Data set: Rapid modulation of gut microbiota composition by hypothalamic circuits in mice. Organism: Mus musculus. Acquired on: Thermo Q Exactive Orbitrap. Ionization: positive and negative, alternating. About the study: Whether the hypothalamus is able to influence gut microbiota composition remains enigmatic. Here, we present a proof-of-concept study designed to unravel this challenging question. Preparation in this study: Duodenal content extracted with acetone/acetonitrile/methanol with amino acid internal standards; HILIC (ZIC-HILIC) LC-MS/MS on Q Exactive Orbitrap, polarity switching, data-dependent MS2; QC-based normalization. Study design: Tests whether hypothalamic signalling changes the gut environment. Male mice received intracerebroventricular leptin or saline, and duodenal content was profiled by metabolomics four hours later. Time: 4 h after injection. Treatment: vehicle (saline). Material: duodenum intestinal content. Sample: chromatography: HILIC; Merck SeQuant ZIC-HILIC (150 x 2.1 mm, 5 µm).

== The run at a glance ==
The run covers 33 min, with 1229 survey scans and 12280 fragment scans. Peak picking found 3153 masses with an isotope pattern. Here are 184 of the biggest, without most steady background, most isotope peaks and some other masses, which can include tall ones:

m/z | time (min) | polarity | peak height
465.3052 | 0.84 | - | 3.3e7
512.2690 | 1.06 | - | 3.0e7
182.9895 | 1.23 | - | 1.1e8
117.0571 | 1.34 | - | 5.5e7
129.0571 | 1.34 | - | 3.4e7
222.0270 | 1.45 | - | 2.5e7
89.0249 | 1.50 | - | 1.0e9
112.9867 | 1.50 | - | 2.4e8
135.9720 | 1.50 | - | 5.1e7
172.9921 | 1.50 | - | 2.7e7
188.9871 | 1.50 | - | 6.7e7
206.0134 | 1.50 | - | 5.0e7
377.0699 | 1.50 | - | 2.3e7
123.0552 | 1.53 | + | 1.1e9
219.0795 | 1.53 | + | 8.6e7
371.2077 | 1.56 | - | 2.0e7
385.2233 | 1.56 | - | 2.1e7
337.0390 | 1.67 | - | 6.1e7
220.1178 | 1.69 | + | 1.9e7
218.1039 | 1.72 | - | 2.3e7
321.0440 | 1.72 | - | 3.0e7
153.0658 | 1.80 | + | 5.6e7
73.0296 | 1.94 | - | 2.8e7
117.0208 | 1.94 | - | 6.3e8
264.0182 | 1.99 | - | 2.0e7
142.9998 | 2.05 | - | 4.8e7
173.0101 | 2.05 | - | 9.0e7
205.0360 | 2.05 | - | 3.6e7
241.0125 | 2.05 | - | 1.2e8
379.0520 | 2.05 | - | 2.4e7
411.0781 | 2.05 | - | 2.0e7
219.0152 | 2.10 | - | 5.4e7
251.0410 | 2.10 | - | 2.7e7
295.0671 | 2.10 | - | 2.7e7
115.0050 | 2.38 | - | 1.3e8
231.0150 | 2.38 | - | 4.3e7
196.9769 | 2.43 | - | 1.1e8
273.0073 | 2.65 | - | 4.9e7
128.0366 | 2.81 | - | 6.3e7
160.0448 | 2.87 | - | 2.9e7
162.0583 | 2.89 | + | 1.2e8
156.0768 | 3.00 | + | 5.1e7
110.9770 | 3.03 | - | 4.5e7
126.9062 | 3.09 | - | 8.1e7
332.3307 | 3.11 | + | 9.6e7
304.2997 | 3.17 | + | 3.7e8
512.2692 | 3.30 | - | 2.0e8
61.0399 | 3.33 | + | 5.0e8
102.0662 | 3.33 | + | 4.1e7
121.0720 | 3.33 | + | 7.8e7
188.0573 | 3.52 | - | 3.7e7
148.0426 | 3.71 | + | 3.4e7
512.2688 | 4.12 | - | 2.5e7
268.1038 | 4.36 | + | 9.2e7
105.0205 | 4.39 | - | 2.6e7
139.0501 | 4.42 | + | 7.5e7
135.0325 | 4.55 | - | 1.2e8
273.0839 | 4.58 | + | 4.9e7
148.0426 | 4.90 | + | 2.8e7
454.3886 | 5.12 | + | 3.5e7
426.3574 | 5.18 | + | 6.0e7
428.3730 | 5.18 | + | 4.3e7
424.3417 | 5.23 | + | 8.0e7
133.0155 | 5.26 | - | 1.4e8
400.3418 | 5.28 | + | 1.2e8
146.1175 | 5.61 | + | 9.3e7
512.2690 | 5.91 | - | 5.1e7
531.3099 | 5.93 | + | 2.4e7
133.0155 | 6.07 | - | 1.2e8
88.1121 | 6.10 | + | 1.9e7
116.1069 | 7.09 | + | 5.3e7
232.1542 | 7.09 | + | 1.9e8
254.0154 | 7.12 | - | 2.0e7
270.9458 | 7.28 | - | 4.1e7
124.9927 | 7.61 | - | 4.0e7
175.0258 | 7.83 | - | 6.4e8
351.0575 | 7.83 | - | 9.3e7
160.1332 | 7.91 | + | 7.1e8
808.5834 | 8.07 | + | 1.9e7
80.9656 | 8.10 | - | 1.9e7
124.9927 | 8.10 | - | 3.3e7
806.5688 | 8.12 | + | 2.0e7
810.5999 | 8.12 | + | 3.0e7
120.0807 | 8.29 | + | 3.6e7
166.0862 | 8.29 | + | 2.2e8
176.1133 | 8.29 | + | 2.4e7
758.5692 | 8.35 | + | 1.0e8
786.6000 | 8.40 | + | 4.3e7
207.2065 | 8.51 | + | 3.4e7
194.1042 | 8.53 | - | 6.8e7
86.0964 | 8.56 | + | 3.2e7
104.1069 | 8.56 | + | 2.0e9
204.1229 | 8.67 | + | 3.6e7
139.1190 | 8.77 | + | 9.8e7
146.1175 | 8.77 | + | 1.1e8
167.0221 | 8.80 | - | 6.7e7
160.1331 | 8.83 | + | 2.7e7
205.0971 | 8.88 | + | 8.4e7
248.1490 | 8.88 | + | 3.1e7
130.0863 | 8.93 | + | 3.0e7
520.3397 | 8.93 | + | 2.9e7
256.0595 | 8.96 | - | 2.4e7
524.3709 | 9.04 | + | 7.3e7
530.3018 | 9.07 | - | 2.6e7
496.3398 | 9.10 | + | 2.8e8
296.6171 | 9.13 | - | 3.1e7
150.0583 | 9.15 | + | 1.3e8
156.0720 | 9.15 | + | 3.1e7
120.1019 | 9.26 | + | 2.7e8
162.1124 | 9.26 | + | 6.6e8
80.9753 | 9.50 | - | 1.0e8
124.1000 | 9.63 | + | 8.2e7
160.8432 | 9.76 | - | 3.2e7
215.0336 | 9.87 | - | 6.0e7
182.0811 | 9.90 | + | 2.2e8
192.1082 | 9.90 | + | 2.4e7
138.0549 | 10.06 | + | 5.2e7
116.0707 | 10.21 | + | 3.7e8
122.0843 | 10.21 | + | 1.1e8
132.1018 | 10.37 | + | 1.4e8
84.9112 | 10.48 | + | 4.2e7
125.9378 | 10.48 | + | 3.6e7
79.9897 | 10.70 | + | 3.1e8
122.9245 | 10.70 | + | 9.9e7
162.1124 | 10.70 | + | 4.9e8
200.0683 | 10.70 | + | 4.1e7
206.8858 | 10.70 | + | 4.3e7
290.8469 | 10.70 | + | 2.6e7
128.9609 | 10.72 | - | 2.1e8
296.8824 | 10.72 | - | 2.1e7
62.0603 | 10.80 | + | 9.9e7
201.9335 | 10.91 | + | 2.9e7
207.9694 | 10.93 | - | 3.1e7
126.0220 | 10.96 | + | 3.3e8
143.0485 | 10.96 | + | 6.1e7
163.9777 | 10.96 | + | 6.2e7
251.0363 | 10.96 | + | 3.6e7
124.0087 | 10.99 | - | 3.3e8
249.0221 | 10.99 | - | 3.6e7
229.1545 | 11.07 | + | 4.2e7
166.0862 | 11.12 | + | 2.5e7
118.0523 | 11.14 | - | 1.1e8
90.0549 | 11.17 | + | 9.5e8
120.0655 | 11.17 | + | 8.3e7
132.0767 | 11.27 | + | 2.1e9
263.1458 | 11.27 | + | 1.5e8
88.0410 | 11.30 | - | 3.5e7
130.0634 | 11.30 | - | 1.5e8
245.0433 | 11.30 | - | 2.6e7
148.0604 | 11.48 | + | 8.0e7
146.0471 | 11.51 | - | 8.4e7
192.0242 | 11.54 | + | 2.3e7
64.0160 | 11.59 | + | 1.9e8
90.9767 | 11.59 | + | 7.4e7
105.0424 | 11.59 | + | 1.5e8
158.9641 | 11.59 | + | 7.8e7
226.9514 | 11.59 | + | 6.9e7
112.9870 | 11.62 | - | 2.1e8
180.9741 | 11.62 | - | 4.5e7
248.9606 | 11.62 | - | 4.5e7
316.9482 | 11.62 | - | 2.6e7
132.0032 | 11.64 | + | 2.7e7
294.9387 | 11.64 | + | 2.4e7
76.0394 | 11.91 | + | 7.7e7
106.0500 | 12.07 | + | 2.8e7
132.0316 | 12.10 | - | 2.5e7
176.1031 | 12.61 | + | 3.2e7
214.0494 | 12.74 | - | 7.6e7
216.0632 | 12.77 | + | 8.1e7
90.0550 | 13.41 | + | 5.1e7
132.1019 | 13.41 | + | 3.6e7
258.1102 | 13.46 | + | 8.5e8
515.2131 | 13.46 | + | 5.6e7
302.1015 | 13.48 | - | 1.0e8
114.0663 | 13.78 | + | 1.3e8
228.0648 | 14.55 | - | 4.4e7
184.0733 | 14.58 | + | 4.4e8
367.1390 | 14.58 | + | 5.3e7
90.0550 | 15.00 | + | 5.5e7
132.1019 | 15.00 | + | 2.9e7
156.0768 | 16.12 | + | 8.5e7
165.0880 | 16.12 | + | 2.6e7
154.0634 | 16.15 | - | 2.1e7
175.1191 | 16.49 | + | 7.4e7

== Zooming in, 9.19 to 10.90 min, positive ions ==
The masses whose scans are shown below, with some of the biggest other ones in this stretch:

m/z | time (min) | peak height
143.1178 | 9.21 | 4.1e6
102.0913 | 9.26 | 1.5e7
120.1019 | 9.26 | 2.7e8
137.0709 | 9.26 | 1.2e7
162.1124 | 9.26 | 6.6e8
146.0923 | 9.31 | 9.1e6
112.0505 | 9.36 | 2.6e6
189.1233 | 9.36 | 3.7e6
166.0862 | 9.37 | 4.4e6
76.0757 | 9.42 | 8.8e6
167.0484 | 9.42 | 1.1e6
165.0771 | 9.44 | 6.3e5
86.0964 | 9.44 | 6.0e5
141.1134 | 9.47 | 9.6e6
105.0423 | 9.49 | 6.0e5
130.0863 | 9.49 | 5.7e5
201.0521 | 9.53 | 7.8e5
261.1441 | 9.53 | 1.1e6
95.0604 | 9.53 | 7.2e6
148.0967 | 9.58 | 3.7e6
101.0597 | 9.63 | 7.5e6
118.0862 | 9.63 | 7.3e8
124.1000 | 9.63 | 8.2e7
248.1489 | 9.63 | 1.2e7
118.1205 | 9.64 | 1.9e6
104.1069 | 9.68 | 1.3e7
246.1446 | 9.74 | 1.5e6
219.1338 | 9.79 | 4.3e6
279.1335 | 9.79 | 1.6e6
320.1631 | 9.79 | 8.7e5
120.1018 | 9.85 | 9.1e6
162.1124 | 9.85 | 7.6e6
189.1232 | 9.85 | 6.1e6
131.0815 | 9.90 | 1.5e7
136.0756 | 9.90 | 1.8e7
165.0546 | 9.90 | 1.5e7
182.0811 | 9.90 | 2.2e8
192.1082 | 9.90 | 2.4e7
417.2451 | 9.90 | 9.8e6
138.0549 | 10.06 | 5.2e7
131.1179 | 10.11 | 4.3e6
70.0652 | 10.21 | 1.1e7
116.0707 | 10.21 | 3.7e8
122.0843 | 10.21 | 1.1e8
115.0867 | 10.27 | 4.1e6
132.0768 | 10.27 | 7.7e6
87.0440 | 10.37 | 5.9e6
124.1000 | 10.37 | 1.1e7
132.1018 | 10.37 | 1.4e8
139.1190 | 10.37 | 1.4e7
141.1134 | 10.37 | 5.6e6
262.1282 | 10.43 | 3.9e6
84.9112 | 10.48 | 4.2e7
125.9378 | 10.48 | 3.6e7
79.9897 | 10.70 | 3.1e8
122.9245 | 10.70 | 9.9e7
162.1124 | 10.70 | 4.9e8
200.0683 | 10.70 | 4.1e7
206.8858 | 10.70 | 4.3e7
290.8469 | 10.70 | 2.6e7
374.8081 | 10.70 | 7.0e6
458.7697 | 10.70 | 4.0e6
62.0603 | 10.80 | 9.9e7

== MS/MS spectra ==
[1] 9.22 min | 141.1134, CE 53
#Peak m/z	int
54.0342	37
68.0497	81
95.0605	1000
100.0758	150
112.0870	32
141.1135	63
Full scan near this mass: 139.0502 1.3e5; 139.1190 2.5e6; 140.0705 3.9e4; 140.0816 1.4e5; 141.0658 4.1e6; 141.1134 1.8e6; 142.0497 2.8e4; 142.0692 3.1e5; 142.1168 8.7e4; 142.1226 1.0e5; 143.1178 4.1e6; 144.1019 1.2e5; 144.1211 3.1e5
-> C6H13N4+; most likely C6H12N4 as [M+H]+. No structure assigned. Estimated probability 0.98.
Assigned peaks:
68.0497 C4H6N+ (C2H7N3 lost)
95.0605 C5H7N2+ (CH6N2 lost)
141.1135 C6H13N4+ precursor
Candidates for C6H12N4 [M+H]+, with the chance of each:
Methenamine, C1N2CN3CN1CN(C2)C3, p=0.49
1,3,5-triazatricyclo[3.3.1.03,7]nonan-7-amine, NC12CN3CN(CN1C3)C2, p=0.12
1,2,3,4,5,6,7,8-octahydropyrazino[2,3-b]pyrazine, C1CNC2=C(N1)NCCN2, p=0.04
something else, p=0.35

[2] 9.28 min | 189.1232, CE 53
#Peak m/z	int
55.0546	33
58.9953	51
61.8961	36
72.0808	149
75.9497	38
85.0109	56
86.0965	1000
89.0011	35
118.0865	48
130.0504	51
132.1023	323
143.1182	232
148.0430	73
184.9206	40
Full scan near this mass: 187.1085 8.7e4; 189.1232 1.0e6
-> C8H17N2O3+; most likely C8H16N2O3 as [M+H]+. No structure assigned. Estimated probability 0.94.
Assigned peaks:
72.0808 C4H10N+
86.0965 C5H12N+
118.0865 C5H12NO2+ (C3H5NO lost)
130.0504 C5H8NO3+ (C3H9N lost)
132.1023 C6H14NO2+ (C2H3NO lost)
143.1182 C7H15N2O+ (CH2O2 lost)
Candidates for C8H16N2O3 [M+H]+, with the chance of each:
Gly-Ile, CCC(C)C(NC(=O)CN)C(=O)O, p=0.15
Gly-Leu, CC(C)CC(NC(=O)CN)C(=O)O, p=0.12
something else, p=0.73

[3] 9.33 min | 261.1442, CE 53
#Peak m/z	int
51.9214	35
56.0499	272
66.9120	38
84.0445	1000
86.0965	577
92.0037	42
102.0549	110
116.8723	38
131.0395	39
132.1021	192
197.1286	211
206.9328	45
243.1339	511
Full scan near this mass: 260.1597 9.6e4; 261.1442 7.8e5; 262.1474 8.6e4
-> C11H21N2O5+; most likely C11H20N2O5 as [M+H]+. No structure assigned. Estimated probability 0.96.
Assigned peaks:
56.0499 C3H6N+
84.0445 C4H6NO+
86.0965 C5H12N+
102.0549 C4H8NO2+
132.1021 C6H14NO2+
197.1286 C10H17N2O2+ (CH2O2 + H2O lost)
243.1339 C11H19N2O4+ (H2O lost)
Candidates for C11H20N2O5 [M+H]+, with the chance of each:
glutamylisoleucine, CCC(C)C(NC(=O)C(N)CCC(=O)O)C(=O)O, p=0.43
Glu-Leu, CC(C)CC(NC(=O)C(N)CCC(=O)O)C(=O)O, p=0.03
gamma-Glu-Ile, CCC(C)C(NC(=O)CCC(N)C(=O)O)C(=O)O, p=0.03
something else, p=0.51

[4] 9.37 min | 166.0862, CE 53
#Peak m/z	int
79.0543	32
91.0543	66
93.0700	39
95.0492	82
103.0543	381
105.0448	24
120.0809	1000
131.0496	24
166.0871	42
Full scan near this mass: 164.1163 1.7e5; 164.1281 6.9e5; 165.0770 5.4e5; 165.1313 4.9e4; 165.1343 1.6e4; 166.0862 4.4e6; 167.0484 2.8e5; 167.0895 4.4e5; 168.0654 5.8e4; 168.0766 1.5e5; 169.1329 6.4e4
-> C9H11NO2, seen as [M+H]+. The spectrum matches Phenylalanine, NC(Cc1ccccc1)C(=O)O (MSI level 2).
Assigned peaks:
79.0543 C6H7+ (piece *c1ccccc1)
91.0543 C7H7+ benzyl/tropylium
93.0700 C7H9+ (piece *Cc1ccccc1)
95.0492 C6H7O+ (C3H5NO lost)
103.0543 C8H7+ (CH5NO2 lost)
120.0809 C8H10N+ phenylalanine immonium
166.0871 C9H12NO2+ precursor

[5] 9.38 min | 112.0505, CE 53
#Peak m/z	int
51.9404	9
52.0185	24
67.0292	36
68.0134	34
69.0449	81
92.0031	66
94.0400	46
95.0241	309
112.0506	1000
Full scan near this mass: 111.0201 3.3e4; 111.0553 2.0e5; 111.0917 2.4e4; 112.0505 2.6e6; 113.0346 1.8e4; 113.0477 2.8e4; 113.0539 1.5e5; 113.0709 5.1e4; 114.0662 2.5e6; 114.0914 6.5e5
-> C4H5N3O, seen as [M+H]+. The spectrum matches Cytosine, Nc1ccnc(=O)[nH]1 (MSI level 2). Stereochemistry is not determined.
Assigned peaks:
52.0185 C3H2N+ (CH4N2O lost)
67.0292 C3H3N2+ (CH3NO lost)
68.0134 C3H2NO+ (CH4N2 lost)
69.0449 C3H5N2+ (HNCO lost)
94.0400 C4H4N3+ (H2O lost)
95.0241 C4H3N2O+ (NH3 lost)
112.0506 C4H6N3O+ precursor

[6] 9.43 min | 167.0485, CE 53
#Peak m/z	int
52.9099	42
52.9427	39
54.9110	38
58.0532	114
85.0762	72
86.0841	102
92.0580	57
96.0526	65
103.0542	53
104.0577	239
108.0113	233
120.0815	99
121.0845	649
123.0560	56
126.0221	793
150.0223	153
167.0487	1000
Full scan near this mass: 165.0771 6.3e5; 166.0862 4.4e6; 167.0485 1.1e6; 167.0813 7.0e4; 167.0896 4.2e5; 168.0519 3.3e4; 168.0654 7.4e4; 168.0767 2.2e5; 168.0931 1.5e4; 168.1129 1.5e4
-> The ion is C4H11N2O3S+. Estimated probability 0.99.
Assigned peaks:
85.0762 C4H9N2+ (H2O3S lost)
108.0113 C2H6NO2S+ (C2H5NO lost)
126.0221 C2H8NO3S+ (C2H3N lost)
150.0223 C4H8NO3S+ (NH3 lost)
167.0487 C4H11N2O3S+ precursor

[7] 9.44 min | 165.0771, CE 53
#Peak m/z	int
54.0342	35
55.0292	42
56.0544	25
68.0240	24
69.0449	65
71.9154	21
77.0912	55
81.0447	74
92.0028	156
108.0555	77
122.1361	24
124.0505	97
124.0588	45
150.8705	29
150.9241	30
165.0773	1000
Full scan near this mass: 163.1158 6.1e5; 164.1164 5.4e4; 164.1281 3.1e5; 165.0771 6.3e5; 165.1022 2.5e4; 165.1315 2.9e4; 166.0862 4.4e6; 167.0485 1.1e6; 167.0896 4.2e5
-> The ion is C7H9N4O+. Estimated probability 0.96.
Assigned peaks:
54.0342 C3H4N+
55.0292 C2H3N2+
69.0449 C3H5N2+ (C4H4N2O lost)
81.0447 C4H5N2+ (C3H4N2O lost)
108.0555 C5H6N3+ (C2H3NO lost)
124.0505 C5H6N3O+ (C2H3N lost)
165.0773 C7H9N4O+ precursor

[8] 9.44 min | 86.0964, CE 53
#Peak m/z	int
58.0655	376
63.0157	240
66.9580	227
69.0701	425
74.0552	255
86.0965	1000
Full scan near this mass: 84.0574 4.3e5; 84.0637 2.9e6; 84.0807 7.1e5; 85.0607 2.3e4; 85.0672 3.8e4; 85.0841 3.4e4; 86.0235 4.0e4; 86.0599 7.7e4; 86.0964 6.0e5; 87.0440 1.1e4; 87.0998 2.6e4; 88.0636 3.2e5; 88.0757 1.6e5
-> The ion is C5H12N+. May be an in-source fragment. Estimated probability 0.99.
Assigned peaks:
58.0655 C3H8N+ (C2H4 lost)
69.0701 C5H9+ (NH3 lost)
86.0965 C5H12N+ precursor

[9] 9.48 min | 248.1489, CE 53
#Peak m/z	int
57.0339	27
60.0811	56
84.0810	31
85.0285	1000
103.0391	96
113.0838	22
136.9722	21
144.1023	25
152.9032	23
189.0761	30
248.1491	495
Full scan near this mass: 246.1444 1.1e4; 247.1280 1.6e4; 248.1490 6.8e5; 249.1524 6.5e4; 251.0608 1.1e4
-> [M+H]+ of CAR 4:0;O, C11H21NO5; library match, given at the level the spectrum supports. Only the carbons, unsaturation and extra oxygens of the chain are known.
Assigned peaks:
60.0811 C3H10N+
85.0285 C4H5O2+
103.0391 C4H7O3+
144.1023 C7H14NO2+
189.0761 C8H13O5+ (C3H9N lost)
248.1491 C11H22NO5+ precursor

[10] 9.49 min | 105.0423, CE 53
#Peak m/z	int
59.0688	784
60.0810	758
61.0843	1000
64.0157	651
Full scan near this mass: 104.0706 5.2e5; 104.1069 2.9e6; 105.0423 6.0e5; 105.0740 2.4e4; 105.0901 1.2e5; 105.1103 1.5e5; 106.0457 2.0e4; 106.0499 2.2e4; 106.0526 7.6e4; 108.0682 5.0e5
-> The ion is C4H6N2Na+. Another ion of the same compound would help confirm this.

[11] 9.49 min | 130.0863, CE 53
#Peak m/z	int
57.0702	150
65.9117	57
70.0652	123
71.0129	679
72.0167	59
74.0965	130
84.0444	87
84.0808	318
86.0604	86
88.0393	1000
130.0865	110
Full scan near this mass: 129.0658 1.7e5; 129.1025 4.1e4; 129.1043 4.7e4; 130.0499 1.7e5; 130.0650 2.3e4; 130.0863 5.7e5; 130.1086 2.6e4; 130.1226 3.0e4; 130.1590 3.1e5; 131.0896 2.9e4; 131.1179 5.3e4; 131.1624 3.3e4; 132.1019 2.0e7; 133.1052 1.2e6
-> C6H12NO2+; most likely C6H11NO2 as [M+H]+. No structure assigned. Estimated probability 0.93.
Assigned peaks:
57.0702 C4H9+ (C2H3NO2 lost)
70.0652 C4H8N+ (C2H4O2 lost)
71.0129 C3H3O2+ (C3H9N lost)
74.0965 C4H12N+ (C2O2 lost)
84.0444 C4H6NO+ (C2H6O lost)
84.0808 C5H10N+ (CH2O2 lost)
86.0604 C4H8NO+ (C2H4O lost)
88.0393 C3H6NO2+ (C3H6 lost)
130.0865 C6H12NO2+ precursor
Candidates for C6H11NO2 [M+H]+, with the chance of each:
CC(C)NC(=O)C=CO (in silico), p=0.09
3-propoxyprop-2-enamide, CCCOC=CC(N)=O, p=0.03
3-hydroxy-N-propylprop-2-enamide, CCCNC(=O)C=CO, p=0.03
something else, p=0.85

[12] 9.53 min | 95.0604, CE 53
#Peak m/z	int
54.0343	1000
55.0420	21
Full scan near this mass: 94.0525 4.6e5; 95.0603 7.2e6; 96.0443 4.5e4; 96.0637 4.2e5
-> The ion is C5H7N2+. May be an in-source fragment. Estimated probability 1.00.
Assigned peaks:
54.0343 C3H4N+ (C2H3N lost)

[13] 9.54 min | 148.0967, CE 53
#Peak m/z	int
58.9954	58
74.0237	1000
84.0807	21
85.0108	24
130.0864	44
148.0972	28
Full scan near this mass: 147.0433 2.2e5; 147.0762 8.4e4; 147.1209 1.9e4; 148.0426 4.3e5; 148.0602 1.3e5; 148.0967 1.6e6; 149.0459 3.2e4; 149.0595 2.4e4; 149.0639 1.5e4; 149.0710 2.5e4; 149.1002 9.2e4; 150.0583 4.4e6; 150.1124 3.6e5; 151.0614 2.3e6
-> The ion is C6H14NO3+. Estimated probability 1.00.
Assigned peaks:
74.0237 C2H4NO2+ (C4H10O lost)
130.0864 C6H12NO2+ (H2O lost)
148.0972 C6H14NO3+ precursor

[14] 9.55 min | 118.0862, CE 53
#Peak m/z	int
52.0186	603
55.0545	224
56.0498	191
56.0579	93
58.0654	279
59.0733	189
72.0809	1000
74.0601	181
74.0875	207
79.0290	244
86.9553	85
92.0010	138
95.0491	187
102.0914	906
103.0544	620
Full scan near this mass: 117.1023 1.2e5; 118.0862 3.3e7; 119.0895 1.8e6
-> The ion is C5H12NO2+. Estimated probability 0.99.
Assigned peaks:
52.0186 C3H2N+
55.0545 C4H7+ (CH5NO2 lost)
56.0498 C3H6N+ (C2H6O2 lost)
58.0654 C3H8N+ (C2H4O2 lost)
72.0809 C4H10N+ (CH2O2 lost)
74.0601 C3H8NO+ (C2H4O lost)

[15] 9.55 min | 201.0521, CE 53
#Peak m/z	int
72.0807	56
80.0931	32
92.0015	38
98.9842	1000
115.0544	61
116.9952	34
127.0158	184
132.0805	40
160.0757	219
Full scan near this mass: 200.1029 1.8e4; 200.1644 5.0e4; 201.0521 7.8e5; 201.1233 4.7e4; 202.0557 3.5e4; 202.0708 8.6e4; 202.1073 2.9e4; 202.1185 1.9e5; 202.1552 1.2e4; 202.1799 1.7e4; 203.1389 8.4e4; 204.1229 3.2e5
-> C5H14O6P+; most likely C5H13O6P as [M+H]+. No structure assigned. Estimated probability 0.96.
Assigned peaks:
98.9842 H4O4P+
127.0158 C2H8O4P+ (C3H6O2 lost)
Candidates for C5H13O6P [M+H]+, with the chance of each:
2,3-dihydroxypropyl ethyl hydrogen phosphate, CCOP(=O)(O)OCC(O)CO, p=0.39
1,3-dihydroxypropan-2-yl ethyl hydrogen phosphate, CCOP(=O)(O)OC(CO)CO, p=0.19
something else, p=0.42

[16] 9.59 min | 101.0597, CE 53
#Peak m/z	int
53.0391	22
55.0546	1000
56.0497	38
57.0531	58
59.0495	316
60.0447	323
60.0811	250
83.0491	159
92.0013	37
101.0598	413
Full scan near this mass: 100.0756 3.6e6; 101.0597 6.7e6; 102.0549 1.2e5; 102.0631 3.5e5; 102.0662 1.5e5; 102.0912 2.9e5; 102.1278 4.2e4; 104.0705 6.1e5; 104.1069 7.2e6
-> C5H9O2+; most likely C5H8O2 as [M+H]+. No structure assigned. Estimated probability 0.99.
Assigned peaks:
55.0546 C4H7+ (CH2O2 lost)
59.0495 C3H7O+ (C2H2O lost)
83.0491 C5H7O+ (H2O lost)
101.0598 C5H9O2+ precursor
Candidates for C5H8O2 [M+H]+, with the chance of each:
5-valerolactone, O=C1CCCCO1, p=0.38
4-pentenoic acid, C=CCCC(=O)O, p=0.12
Gamma-Valerolactone, CC1CCC(=O)O1, p=0.07
something else, p=0.43

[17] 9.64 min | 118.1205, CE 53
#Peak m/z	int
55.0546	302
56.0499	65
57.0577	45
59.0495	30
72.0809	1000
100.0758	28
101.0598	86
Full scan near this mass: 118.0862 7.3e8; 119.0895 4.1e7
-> Low-mass fragments fit 72.0809 C4H10N+. Formula: undetermined. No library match. The spectrum may be mixed.

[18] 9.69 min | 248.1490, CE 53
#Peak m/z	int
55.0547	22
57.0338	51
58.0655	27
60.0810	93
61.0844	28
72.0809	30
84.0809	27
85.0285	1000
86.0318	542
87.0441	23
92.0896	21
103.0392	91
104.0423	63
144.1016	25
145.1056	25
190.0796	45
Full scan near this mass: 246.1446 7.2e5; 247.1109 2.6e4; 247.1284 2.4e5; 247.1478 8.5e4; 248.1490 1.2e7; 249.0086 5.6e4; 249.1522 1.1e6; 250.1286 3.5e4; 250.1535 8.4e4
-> acylcarnitine; CAR 4:0;O; C11H21NO5; [M+H]+.
Assigned peaks:
57.0338 C3H5O+
60.0810 C3H10N+
85.0285 C4H5O2+
103.0392 C4H7O3+

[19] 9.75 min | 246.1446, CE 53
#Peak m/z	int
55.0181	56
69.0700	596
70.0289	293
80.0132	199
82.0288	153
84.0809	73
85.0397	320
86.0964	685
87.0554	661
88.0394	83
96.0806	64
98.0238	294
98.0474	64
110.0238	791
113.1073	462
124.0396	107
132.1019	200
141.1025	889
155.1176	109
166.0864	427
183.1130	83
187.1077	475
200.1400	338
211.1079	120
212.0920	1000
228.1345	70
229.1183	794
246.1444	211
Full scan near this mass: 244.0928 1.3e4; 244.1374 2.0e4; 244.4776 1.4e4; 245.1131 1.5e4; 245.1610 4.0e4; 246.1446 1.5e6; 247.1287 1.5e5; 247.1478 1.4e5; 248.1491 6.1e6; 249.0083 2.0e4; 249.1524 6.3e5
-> C10H20N3O4+; most likely C10H19N3O4 as [M+H]+. No structure assigned. Estimated probability 0.99.
Assigned peaks:
55.0181 C3H3O+
69.0700 C5H9+
70.0289 C3H4NO+
80.0132 C4H2NO+
82.0288 C4H4NO+
84.0809 C5H10N+
85.0397 C3H5N2O+
86.0964 C5H12N+
87.0554 C3H7N2O+
88.0394 C3H6NO2+
96.0806 C6H10N+
98.0238 C4H4NO2+
110.0238 C5H4NO2+
113.1073 C6H13N2+
124.0396 C6H6NO2+
132.1019 C6H14NO2+
141.1025 C7H13N2O+
155.1176 C8H15N2O+ (C2H5NO3 lost)
166.0864 C9H12NO2+
183.1130 C9H15N2O2+ (CH5NO2 lost)
187.1077 C8H15N2O3+ (C2H5NO lost)
200.1400 C9H18N3O2+ (CH2O2 lost)
211.1079 C10H15N2O3+ (H2O + NH3 lost)
228.1345 C10H18N3O3+ (H2O lost)
229.1183 C10H17N2O4+ (NH3 lost)
246.1444 C10H20N3O4+ precursor
Candidates for C10H19N3O4 [M+H]+, with the chance of each:
Asparaginyl-Isoleucine, CCC(C)C(NC(=O)C(N)CC(N)=O)C(=O)O, p=0.18
Asn-Leu, CC(C)CC(NC(=O)C(N)CC(N)=O)C(=O)O, p=0.04
something else, p=0.78

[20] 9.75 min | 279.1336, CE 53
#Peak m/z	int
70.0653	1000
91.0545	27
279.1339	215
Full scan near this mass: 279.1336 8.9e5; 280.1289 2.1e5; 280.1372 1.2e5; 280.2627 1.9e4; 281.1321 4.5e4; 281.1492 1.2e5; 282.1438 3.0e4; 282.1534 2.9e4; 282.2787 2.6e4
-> C14H19N2O4+; most likely C14H18N2O4 as [M+H]+. No structure assigned. Estimated probability 0.99.
Assigned peaks:
70.0653 C4H8N+
279.1339 C14H19N2O4+ precursor
Candidates for C14H18N2O4 [M+H]+, with the chance of each:
prolyltyrosine, O=C(O)C(Cc1ccc(O)cc1)NC(=O)C1CCCN1, p=0.46
something else, p=0.54

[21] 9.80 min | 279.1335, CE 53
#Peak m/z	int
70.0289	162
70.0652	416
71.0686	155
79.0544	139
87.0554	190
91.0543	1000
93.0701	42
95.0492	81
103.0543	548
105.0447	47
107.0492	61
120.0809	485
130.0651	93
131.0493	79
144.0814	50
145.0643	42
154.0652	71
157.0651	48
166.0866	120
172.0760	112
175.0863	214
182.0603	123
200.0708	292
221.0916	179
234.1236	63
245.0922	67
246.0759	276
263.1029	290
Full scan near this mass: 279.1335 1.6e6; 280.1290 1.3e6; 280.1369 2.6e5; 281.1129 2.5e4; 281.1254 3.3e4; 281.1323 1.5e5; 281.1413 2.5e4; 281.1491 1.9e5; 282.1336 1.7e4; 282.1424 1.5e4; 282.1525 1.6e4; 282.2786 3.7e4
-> C14H19N2O4+; most likely C14H18N2O4 as [M+H]+. No structure assigned. Estimated probability 0.73.
Assigned peaks:
70.0289 C3H4NO+
70.0652 C4H8N+
79.0544 C6H7+
87.0554 C3H7N2O+
91.0543 C7H7+
93.0701 C7H9+
95.0492 C6H7O+
103.0543 C8H7+
105.0447 C6H5N2+
107.0492 C7H7O+
120.0809 C8H10N+
130.0651 C9H8N+
131.0493 C9H7O+
144.0814 C10H10N+
145.0643 C10H9O+
154.0652 C11H8N+
157.0651 C11H9O+
166.0866 C9H12NO2+
172.0760 C11H10NO+
175.0863 C10H11N2O+
182.0603 C12H8NO+
200.0708 C12H10NO2+
221.0916 C11H13N2O3+ (C3H6O lost)
245.0922 C13H13N2O3+
263.1029 C13H15N2O4+ (CH4 lost)

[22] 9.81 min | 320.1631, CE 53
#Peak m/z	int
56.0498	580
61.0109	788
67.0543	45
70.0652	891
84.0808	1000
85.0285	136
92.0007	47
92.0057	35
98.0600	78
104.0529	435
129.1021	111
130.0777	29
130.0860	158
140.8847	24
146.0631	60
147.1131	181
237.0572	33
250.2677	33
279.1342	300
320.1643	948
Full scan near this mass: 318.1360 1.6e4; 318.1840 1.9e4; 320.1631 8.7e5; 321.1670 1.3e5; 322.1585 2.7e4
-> Low-mass fragments fit 147.1131 C6H15N2O2+, 130.0860 C6H12NO2+, 129.1021 C6H13N2O+, 98.0600 C5H8NO+, 85.0285 C4H5O2+, 84.0808 C5H10N+, 70.0652 C4H8N+, 56.0498 C3H6N+. Possible markers: 84.0808 (lysine or pipecolate immonium), 70.0652 (proline immonium). Candidate ion formulas, none certain: C13H26N3O4S+, score 0.15. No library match.

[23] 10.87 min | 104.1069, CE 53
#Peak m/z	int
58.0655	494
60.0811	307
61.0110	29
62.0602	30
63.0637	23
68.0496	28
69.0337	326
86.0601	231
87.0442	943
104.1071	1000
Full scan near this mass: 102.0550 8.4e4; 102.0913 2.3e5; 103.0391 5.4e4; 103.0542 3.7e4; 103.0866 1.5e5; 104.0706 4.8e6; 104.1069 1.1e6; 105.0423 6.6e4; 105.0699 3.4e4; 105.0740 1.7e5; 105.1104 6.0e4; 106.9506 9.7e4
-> The ion is C5H14NO+. The spectrum may be mixed.

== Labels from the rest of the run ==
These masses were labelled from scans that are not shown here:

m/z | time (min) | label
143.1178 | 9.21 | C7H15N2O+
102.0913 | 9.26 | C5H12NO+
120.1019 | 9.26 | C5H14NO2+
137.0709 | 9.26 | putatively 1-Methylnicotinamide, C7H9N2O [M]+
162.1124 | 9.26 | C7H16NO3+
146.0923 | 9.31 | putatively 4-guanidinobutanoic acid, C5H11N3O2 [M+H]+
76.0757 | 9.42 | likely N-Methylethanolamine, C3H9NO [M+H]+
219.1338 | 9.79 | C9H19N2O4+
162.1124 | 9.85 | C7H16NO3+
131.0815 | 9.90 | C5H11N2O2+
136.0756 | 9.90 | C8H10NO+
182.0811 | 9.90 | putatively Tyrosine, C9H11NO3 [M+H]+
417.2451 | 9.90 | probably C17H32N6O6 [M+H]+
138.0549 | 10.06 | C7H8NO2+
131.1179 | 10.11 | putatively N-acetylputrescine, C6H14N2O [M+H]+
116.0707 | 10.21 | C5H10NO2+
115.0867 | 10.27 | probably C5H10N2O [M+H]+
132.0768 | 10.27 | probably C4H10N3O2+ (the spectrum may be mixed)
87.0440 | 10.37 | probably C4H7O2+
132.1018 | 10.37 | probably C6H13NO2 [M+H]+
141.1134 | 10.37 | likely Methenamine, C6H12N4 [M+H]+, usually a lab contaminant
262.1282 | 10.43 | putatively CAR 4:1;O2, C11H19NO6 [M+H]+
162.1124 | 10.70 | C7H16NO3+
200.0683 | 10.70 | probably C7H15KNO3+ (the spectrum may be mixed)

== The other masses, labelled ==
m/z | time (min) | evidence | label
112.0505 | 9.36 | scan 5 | putatively Cytosine, C4H5N3O [M+H]+
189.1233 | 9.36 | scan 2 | probably C8H16N2O3 [M+H]+
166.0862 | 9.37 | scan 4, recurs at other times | putatively Phenylalanine, C9H11NO2 [M+H]+ (perhaps background, or a peak's tail)
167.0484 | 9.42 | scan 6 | C4H11N2O3S+
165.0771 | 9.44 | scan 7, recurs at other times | C7H9N4O+ (perhaps background, or a peak's tail)
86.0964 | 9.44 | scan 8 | C5H12N+
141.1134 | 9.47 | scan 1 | probably C6H12N4 [M+H]+
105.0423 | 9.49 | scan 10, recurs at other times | probably C4H6N2Na+ (perhaps background, or a peak's tail)
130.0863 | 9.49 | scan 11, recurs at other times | probably C6H11NO2 [M+H]+ (perhaps background, or a peak's tail)
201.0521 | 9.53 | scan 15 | probably C5H13O6P [M+H]+
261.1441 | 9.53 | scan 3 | probably C11H20N2O5 [M+H]+
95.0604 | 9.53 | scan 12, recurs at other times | C5H7N2+ (perhaps background, or a peak's tail)
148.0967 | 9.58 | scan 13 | C6H14NO3+
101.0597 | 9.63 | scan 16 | probably C5H8O2 [M+H]+
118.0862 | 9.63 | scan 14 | C5H12NO2+
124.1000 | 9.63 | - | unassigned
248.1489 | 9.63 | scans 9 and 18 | putatively CAR 4:0;O, C11H21NO5 [M+H]+
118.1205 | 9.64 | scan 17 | unassigned
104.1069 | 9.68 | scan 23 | probably C5H14NO+ (the spectrum may be mixed)
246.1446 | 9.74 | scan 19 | probably C10H19N3O4 [M+H]+
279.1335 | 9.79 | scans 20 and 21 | probably C14H18N2O4 [M+H]+
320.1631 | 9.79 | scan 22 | unassigned
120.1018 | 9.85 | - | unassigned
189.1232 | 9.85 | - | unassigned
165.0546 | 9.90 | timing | probably [M+H-NH3]+ of the molecule that gives 182.0811 (putatively Tyrosine)
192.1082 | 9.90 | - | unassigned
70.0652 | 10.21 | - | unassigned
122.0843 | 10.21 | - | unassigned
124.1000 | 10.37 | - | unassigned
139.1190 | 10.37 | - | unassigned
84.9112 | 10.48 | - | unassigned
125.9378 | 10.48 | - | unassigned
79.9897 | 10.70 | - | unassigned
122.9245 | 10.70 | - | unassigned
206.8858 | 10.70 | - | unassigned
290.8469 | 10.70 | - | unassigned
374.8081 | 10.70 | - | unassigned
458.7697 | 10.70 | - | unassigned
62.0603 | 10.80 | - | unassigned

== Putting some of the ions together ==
- At 9.90 min, 2 masses probably come from one molecule, putatively Tyrosine (C9H11NO3): 182.0811 [M+H]+ and 165.0546 [M+H-NH3]+.